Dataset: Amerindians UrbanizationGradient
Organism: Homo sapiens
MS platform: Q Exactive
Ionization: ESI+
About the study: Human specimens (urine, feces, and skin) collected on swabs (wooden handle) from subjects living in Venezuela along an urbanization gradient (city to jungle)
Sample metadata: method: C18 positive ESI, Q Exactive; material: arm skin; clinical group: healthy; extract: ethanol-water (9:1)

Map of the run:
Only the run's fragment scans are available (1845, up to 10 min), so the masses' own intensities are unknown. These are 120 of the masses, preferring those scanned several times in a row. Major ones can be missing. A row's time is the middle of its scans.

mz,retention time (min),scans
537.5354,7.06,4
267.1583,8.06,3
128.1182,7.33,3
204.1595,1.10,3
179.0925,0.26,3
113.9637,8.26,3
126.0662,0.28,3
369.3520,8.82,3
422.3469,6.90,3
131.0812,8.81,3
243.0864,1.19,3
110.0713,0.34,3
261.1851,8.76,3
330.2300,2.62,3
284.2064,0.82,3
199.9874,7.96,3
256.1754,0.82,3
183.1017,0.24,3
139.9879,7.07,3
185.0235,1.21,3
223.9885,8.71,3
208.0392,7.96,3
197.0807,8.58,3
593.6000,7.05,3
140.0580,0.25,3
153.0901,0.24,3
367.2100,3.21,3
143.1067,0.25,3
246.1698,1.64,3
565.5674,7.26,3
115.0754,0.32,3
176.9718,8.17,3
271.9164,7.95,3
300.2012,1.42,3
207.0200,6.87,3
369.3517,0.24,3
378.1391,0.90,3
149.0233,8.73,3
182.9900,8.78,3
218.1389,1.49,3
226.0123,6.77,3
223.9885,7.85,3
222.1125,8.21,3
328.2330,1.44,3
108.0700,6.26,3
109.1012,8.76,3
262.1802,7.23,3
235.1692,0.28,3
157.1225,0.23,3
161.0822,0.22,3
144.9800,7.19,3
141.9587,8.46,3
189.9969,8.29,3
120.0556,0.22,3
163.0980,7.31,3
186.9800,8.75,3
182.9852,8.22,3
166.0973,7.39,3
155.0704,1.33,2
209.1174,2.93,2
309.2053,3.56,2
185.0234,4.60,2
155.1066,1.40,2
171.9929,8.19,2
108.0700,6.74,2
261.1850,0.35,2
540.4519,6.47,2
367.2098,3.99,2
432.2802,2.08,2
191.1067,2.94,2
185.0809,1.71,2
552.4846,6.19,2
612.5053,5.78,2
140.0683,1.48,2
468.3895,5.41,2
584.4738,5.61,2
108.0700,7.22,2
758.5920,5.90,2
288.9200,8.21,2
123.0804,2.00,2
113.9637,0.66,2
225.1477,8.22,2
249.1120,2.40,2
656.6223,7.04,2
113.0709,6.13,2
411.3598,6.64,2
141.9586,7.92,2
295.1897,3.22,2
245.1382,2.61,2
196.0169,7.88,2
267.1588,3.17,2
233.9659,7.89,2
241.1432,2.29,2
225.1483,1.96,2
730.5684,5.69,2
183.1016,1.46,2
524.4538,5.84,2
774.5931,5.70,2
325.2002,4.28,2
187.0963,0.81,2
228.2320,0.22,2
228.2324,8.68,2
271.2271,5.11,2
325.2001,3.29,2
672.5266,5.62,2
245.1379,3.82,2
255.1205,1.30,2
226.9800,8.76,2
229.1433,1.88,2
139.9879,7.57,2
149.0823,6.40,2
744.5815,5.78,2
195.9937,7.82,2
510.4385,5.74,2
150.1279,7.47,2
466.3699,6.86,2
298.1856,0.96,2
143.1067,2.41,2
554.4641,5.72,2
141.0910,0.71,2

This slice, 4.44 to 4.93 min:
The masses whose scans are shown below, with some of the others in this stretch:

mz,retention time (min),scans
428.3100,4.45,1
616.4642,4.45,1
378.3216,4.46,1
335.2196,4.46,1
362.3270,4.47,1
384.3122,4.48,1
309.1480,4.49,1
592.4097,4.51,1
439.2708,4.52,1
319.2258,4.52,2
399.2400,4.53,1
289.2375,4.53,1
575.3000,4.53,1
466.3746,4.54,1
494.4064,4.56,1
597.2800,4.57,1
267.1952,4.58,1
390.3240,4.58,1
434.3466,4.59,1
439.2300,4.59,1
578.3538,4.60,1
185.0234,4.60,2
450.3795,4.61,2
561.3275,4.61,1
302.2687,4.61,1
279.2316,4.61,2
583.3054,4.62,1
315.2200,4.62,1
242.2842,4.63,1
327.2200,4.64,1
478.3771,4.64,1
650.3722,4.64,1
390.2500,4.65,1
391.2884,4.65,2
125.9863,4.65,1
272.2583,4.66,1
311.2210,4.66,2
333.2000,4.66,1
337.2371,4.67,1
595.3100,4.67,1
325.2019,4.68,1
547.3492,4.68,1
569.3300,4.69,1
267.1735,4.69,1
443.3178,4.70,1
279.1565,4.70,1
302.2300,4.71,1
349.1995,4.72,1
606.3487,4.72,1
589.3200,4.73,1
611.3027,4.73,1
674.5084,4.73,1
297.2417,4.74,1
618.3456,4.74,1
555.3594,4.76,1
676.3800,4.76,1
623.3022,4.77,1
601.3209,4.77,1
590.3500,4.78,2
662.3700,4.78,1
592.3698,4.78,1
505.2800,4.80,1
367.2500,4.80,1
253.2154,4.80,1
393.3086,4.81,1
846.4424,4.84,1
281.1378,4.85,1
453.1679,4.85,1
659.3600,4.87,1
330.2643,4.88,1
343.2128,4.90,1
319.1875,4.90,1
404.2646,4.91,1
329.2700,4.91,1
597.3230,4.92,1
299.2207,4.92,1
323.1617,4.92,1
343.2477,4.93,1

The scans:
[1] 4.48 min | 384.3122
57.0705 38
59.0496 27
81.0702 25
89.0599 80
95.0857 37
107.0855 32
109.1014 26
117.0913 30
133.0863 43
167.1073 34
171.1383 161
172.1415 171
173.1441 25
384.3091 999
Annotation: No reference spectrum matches. No formula scored well. By mass alone: 171.1383 C10H19O2+, 133.0863 C6H13O3+, 95.0857 C7H11+, 89.0599 C4H9O2+, 57.0705 C4H9+. Often a marker: 133.0863 (polyethylene glycol unit), 89.0599 (polyethylene glycol unit); isomers are possible.

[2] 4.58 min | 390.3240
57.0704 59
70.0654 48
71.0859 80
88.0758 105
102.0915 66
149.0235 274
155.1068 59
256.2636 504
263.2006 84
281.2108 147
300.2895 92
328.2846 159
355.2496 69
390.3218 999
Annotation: Assigned ions: 328.2846 C19H38NO3+, 300.2895 C18H38NO2+, 256.2636 C16H34NO+, 102.0915 C5H12NO+, 88.0758 C4H10NO+, 71.0859 C5H11+. Ion formula probably C21H44NO5+.

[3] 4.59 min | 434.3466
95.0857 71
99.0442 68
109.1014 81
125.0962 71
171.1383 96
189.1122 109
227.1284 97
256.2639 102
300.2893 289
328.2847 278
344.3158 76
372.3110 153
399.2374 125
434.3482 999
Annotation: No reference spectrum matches. Ranked ion formulas (unconfirmed): C23H48NO6+, score 0.61. If C23H48NO6+: assigned ions: 328.2847 C19H38NO3+, 300.2893 C18H38NO2+.

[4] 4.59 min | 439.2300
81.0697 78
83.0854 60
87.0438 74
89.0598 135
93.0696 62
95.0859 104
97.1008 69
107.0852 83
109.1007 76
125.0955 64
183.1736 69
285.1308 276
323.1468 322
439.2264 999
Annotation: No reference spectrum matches. Ranked ion formulas (unconfirmed): C21H36NaO8+, score 0.13. By mass alone: 109.1007 C8H13+, 107.0852 C8H11+, 95.0859 C7H11+, 89.0598 C4H9O2+, 81.0697 C6H9+. Often a marker: 89.0598 (polyethylene glycol unit); isomers are possible.

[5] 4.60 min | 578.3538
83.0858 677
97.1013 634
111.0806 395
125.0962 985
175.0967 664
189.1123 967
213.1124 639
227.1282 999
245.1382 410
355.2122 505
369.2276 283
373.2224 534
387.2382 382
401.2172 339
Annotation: Ion formula probably C28H52NO11+.

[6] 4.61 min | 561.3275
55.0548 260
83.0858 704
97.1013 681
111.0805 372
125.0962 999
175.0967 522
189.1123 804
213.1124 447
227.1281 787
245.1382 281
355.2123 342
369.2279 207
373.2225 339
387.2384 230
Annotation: Peaks explained: 189.1123 C9H17O4+, 125.0962 C8H13O+. Ion formula probably C28H49O11+.

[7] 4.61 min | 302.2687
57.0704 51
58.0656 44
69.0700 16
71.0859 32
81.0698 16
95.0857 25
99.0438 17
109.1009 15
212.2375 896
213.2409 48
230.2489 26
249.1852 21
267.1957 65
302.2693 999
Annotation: Assigned ions: 212.2375 C14H30N+, 57.0704 C4H9+. C17H36NO3+; most likely C17H35NO3 as [M+H]+. No structure assigned.

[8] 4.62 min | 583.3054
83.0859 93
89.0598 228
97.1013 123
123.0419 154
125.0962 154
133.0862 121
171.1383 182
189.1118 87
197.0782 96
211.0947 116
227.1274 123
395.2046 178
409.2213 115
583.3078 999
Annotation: Peaks explained: 395.2046 C19H32NaO7+, 171.1383 C10H19O2+, 125.0962 C8H13O+, 123.0419 C5H8NaO2+, 97.1013 C7H13+, 89.0598 C4H9O2+. Ion formula probably C28H48NaO11+.

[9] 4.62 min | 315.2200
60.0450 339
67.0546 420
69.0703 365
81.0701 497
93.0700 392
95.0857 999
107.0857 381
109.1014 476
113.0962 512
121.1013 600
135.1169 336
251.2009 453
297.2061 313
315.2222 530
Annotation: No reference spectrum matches. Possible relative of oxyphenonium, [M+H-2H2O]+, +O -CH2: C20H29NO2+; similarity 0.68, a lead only. No formula scored well. By mass alone: 121.1013 C9H13+, 109.1014 C8H13+, 95.0857 C7H11+, 81.0701 C6H9+, 67.0546 C5H7+.

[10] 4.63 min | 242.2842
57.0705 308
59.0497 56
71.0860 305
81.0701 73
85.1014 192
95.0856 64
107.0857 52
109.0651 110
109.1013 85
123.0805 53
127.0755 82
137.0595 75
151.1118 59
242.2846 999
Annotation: Peaks explained: 85.1014 C6H13+, 71.0860 C5H11+, 57.0705 C4H9+. The ion is C16H36N+.

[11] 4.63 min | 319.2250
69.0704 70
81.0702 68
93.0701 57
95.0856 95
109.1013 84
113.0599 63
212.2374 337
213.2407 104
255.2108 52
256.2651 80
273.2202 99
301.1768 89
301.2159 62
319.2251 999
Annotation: Ion formula probably C20H31O3+. A better scan would help confirm this.

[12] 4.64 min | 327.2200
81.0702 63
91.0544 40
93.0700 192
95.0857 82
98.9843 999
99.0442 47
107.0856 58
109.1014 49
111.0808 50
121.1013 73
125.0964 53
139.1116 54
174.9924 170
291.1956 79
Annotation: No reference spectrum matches. No formula scored well. By mass alone: 121.1013 C9H13+, 107.0856 C8H11+, 95.0857 C7H11+, 93.0700 C7H9+, 81.0702 C6H9+.

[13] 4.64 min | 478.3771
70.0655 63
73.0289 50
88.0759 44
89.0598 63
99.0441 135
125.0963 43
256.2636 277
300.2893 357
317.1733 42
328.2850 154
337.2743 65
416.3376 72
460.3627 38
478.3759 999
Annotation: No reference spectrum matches. No formula scored well. By mass alone: 125.0963 C8H13O+, 89.0598 C4H9O2+, 88.0759 C4H10NO+, 73.0289 C3H5O2+, 70.0655 C4H8N+. Often a marker: 89.0598 (polyethylene glycol unit), 70.0655 (proline immonium); isomers are possible.

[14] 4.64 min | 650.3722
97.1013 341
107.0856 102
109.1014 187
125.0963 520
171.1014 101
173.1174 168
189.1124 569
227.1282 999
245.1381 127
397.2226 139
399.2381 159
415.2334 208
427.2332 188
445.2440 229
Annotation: Fragment formulas: 445.2440 C22H37O9+, 415.2334 C21H35O8+, 227.1282 C12H19O4+, 189.1124 C9H17O4+, 125.0963 C8H13O+, 97.1013 C7H13+. Ion formula probably C31H56NO13+.

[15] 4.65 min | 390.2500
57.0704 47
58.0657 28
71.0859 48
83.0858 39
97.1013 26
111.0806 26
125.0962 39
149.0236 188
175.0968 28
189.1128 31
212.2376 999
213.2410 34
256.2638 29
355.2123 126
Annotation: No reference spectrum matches. Ranked ion formulas (unconfirmed): C19H36NO7+, score 0.65. Top candidate: [M+NH4]+ of C19H32O7. If C19H36NO7+: fragment formulas: 355.2123 C19H31O6+, 212.2376 C14H30N+, 149.0236 C8H5O3+, 71.0859 C5H11+, 57.0704 C4H9+. Losses from the precursor: H2O + NH3 to 355.2123.

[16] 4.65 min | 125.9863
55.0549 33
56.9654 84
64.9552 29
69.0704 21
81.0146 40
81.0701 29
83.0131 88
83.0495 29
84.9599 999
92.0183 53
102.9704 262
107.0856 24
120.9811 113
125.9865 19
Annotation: Reads as calcium adduct ion (CaC3H4NO2+).

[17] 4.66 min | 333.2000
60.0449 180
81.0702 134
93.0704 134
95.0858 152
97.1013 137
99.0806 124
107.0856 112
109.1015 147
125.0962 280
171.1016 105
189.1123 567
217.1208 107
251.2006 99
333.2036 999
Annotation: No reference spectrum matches. No formula scored well. By mass alone: 109.1015 C8H13+, 97.1013 C7H13+, 95.0858 C7H11+, 81.0702 C6H9+, 60.0449 C2H6NO+.

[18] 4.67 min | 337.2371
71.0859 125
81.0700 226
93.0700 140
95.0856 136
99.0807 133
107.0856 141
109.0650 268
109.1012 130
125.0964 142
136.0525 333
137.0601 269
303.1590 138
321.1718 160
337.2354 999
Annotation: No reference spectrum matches. No formula scored well. By mass alone: 125.0964 C8H13O+, 109.0650 C7H9O+, 107.0856 C8H11+, 93.0700 C7H9+, 81.0700 C6H9+.

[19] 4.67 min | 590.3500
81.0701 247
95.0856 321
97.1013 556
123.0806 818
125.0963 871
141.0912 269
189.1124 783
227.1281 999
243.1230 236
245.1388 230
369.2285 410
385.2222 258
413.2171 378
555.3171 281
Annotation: Assigned ions: 227.1281 C12H19O4+, 189.1124 C9H17O4+, 125.0963 C8H13O+, 123.0806 C8H11O+. Ion formula probably C29H52NO11+.

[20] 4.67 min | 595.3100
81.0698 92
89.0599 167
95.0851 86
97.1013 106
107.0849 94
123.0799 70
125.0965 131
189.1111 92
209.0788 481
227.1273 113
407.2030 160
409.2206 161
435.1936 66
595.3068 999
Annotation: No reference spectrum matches. No formula scored well. By mass alone: 125.0965 C8H13O+, 107.0849 C8H11+, 97.1013 C7H13+, 89.0599 C4H9O2+, 81.0698 C6H9+. Often a marker: 89.0599 (polyethylene glycol unit); isomers are possible.

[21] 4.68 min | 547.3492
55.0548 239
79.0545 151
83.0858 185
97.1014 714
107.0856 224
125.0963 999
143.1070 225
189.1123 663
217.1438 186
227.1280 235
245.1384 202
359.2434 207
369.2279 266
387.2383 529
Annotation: Fragment formulas: 125.0963 C8H13O+, 97.1014 C7H13+. C28H51O10+; most likely C28H50O10 as [M+H]+. No structure assigned.

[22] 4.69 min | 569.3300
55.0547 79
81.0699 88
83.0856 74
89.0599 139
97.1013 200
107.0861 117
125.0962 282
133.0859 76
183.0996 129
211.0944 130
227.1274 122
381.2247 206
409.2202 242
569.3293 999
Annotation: Appears at about the same time as scan 21, and the two masses fit one molecule, C28H50O10, as [M+H]+ there and [M+Na]+ here. So this ion is probably C28H50NaO10+.

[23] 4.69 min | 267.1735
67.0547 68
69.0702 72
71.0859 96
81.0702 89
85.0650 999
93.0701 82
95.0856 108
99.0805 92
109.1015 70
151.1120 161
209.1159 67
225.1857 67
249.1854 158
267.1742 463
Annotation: Assigned product ions: 151.1120 C10H15O+, 95.0856 C7H11+, 85.0650 C5H9O+. Ion formula probably C19H23O+.

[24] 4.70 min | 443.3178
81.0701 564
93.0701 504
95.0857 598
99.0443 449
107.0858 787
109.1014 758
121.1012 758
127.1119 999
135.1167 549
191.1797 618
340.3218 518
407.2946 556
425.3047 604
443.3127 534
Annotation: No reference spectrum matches. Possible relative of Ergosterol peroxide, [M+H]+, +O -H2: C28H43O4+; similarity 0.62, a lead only. Ranked ion formulas (unconfirmed): C28H43O4+, score 0.66. If C28H43O4+: fragments: 127.1119 C8H15O+, 107.0858 C8H11+.

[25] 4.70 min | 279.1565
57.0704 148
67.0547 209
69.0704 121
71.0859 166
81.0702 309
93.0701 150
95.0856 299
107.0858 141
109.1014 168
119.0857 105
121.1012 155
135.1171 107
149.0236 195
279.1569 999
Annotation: Peaks explained: 95.0856 C7H11+, 81.0702 C6H9+. Ion formula probably C14H24NaO4+.

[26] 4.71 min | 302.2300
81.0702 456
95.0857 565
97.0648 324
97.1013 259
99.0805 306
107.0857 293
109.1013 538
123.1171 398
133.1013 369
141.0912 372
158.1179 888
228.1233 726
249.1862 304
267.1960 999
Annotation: The ion is C14H33NNaO4+. This ion alone may not settle the call.

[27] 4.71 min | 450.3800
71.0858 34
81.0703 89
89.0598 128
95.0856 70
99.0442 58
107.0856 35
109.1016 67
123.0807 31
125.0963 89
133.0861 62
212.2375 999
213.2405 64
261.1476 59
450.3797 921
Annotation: Ion formula probably C24H52NO6+. A better scan would help confirm this.
Ranked candidates for C24H51NO6 [M+H]+:
- CCCCCCCCCCCCN(CCOCCOCCO)CCOCCOCCO: 0.09
- CCCCCCCCCCCCN(CCOCCO)CCOCCOCCOCCO (in silico): 0.08
- other: 0.83

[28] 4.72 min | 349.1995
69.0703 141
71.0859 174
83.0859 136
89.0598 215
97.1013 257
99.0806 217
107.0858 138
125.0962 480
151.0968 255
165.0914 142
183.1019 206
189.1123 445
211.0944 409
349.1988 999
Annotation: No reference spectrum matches. Ranked ion formulas (unconfirmed): C18H30NaO5+, score 0.08. By mass alone: 99.0806 C6H11O+, 97.1013 C7H13+, 89.0598 C4H9O2+, 71.0859 C5H11+, 69.0703 C5H9+. Often a marker: 89.0598 (polyethylene glycol unit); isomers are possible.

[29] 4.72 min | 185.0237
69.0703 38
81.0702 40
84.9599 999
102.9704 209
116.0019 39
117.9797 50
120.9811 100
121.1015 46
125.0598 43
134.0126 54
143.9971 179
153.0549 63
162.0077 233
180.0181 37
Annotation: Reads as calcium adduct ion (CaC5H9N2O3+).

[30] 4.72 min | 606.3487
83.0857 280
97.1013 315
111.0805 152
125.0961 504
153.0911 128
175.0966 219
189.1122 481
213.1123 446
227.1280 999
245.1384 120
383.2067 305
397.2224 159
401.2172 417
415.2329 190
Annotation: Assigned product ions: 227.1280 C12H19O4+, 125.0961 C8H13O+. Ion formula probably C29H52NO12+.

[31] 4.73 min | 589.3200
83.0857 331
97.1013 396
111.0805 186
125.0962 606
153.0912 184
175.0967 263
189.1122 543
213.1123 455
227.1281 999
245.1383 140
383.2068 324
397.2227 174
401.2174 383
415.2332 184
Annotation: Assigned product ions: 227.1281 C12H19O4+, 189.1122 C9H17O4+, 125.0962 C8H13O+. Ion formula probably C29H49O12+.

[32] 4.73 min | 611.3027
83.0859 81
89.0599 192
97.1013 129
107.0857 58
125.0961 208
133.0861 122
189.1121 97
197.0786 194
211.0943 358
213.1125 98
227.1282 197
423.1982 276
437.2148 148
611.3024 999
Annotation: Ion formula probably C29H48NaO12+.

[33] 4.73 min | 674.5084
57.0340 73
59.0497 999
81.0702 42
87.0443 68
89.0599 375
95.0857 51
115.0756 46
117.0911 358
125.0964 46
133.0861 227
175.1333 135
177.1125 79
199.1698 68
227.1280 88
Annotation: Fragment formulas: 89.0599 C4H9O2+, 59.0497 C3H7O+. [M+NH4]+ of C33H68O12, probably PPG (11), CC(O)COC(C)COC(C)COC(C)COC(C)COC(C)COC(C)COC(C)COC(C)COC(C)COC(C)CO. Likely class: Organooxygen compounds.
Ranked candidates for C33H68O12 [M+NH4]+:
- PPG (11), CC(O)COC(C)COC(C)COC(C)COC(C)COC(C)COC(C)COC(C)COC(C)COC(C)COC(C)CO: 0.86
- other: 0.14

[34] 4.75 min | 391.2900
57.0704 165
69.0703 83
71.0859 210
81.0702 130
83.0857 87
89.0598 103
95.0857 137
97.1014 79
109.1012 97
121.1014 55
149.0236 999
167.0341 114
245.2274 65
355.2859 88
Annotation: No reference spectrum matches. No formula scored well. By mass alone: 95.0857 C7H11+, 89.0598 C4H9O2+, 81.0702 C6H9+, 71.0859 C5H11+, 57.0704 C4H9+.

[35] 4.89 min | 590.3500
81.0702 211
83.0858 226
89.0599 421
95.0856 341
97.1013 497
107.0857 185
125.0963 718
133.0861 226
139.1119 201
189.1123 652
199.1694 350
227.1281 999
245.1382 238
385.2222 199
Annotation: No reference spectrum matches. No formula scored well. By mass alone: 133.0861 C6H13O3+, 97.1013 C7H13+, 95.0856 C7H11+, 89.0599 C4H9O2+, 83.0858 C6H11+. Often a marker: 133.0861 (polyethylene glycol unit), 89.0599 (polyethylene glycol unit); isomers are possible.

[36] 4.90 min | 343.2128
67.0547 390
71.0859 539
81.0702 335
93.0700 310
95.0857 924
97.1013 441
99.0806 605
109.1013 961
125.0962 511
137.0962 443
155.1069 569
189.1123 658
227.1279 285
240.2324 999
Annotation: Fragments: 189.1123 C9H17O4+, 155.1069 C9H15O2+, 109.1013 C8H13+, 99.0806 C6H11O+, 95.0857 C7H11+, 71.0859 C5H11+. Ion formula probably C18H31O6+.

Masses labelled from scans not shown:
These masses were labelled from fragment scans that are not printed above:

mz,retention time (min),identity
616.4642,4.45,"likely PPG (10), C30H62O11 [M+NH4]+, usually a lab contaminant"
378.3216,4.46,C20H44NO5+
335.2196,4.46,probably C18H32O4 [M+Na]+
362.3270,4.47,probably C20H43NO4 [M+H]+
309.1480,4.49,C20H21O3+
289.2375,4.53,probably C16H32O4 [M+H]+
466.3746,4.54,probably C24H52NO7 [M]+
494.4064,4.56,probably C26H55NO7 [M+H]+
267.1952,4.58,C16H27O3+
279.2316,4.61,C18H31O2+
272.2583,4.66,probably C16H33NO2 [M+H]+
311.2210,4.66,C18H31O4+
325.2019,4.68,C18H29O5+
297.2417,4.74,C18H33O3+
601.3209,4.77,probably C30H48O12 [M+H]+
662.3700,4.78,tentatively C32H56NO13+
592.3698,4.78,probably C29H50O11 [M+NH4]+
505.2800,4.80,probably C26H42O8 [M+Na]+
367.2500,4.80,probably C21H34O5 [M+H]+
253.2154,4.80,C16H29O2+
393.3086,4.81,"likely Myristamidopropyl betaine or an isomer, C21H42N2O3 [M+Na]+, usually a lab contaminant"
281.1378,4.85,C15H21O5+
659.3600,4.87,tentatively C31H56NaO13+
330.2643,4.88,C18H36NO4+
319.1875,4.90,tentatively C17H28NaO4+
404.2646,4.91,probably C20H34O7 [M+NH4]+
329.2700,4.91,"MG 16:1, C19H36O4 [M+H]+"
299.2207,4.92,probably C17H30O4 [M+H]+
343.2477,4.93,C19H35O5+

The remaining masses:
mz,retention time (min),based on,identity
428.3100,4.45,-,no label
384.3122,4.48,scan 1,no label
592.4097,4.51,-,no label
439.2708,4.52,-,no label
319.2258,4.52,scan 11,tentatively C20H31O3+
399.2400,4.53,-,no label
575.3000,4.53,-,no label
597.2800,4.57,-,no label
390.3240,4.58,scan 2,tentatively C21H44NO5+
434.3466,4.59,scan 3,no label
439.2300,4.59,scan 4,no label
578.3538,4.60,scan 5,tentatively C28H52NO11+
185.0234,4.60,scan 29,probably a calcium adduct ion
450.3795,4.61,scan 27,tentatively C24H52NO6+
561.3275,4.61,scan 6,tentatively C28H49O11+
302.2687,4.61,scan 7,probably C17H35NO3 [M+H]+
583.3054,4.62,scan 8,tentatively C28H48NaO11+
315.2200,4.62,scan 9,no label
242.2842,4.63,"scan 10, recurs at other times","probably C16H36N+ (perhaps background, or a peak's tail)"
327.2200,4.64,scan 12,no label
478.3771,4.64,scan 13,no label
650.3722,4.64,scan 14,tentatively C31H56NO13+
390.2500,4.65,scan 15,no label
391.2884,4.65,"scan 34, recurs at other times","no label (perhaps background, or a peak's tail)"
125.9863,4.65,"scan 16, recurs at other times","probably a calcium adduct ion (perhaps background, or a peak's tail)"
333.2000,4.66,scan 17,no label
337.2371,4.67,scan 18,no label
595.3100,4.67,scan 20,no label
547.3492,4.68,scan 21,probably C28H50O10 [M+H]+
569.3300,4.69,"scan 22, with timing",probably [M+Na]+ of the molecule that gives 547.3492 (C28H50O10)
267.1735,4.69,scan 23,tentatively C19H23O+
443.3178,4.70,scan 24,no label
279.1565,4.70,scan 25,tentatively C14H24NaO4+
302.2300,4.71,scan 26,probably C14H33NNaO4+
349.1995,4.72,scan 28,no label
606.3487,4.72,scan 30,tentatively C29H52NO12+
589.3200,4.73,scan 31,tentatively C29H49O12+
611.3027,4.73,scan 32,tentatively C29H48NaO12+
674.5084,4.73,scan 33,"likely PPG (11), C33H68O12 [M+NH4]+, usually a lab contaminant"
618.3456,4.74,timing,probably [M+NH4]+ of the molecule that gives 601.3209 (C30H48O12)
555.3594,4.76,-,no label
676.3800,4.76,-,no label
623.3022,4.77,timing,probably [M+Na]+ of the molecule that gives 601.3209 (C30H48O12)
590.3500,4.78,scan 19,tentatively C29H52NO11+
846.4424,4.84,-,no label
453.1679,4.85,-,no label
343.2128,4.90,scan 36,tentatively C18H31O6+
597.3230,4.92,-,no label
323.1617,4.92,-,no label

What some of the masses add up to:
- At 4.68 min, 2 masses probably come from one molecule, C28H50O10: 547.3492 [M+H]+ and 569.3300 [M+Na]+.
- At 4.77 min, 3 masses probably come from one molecule, C30H48O12: 601.3209 [M+H]+, 623.3022 [M+Na]+ and 618.3456 [M+NH4]+.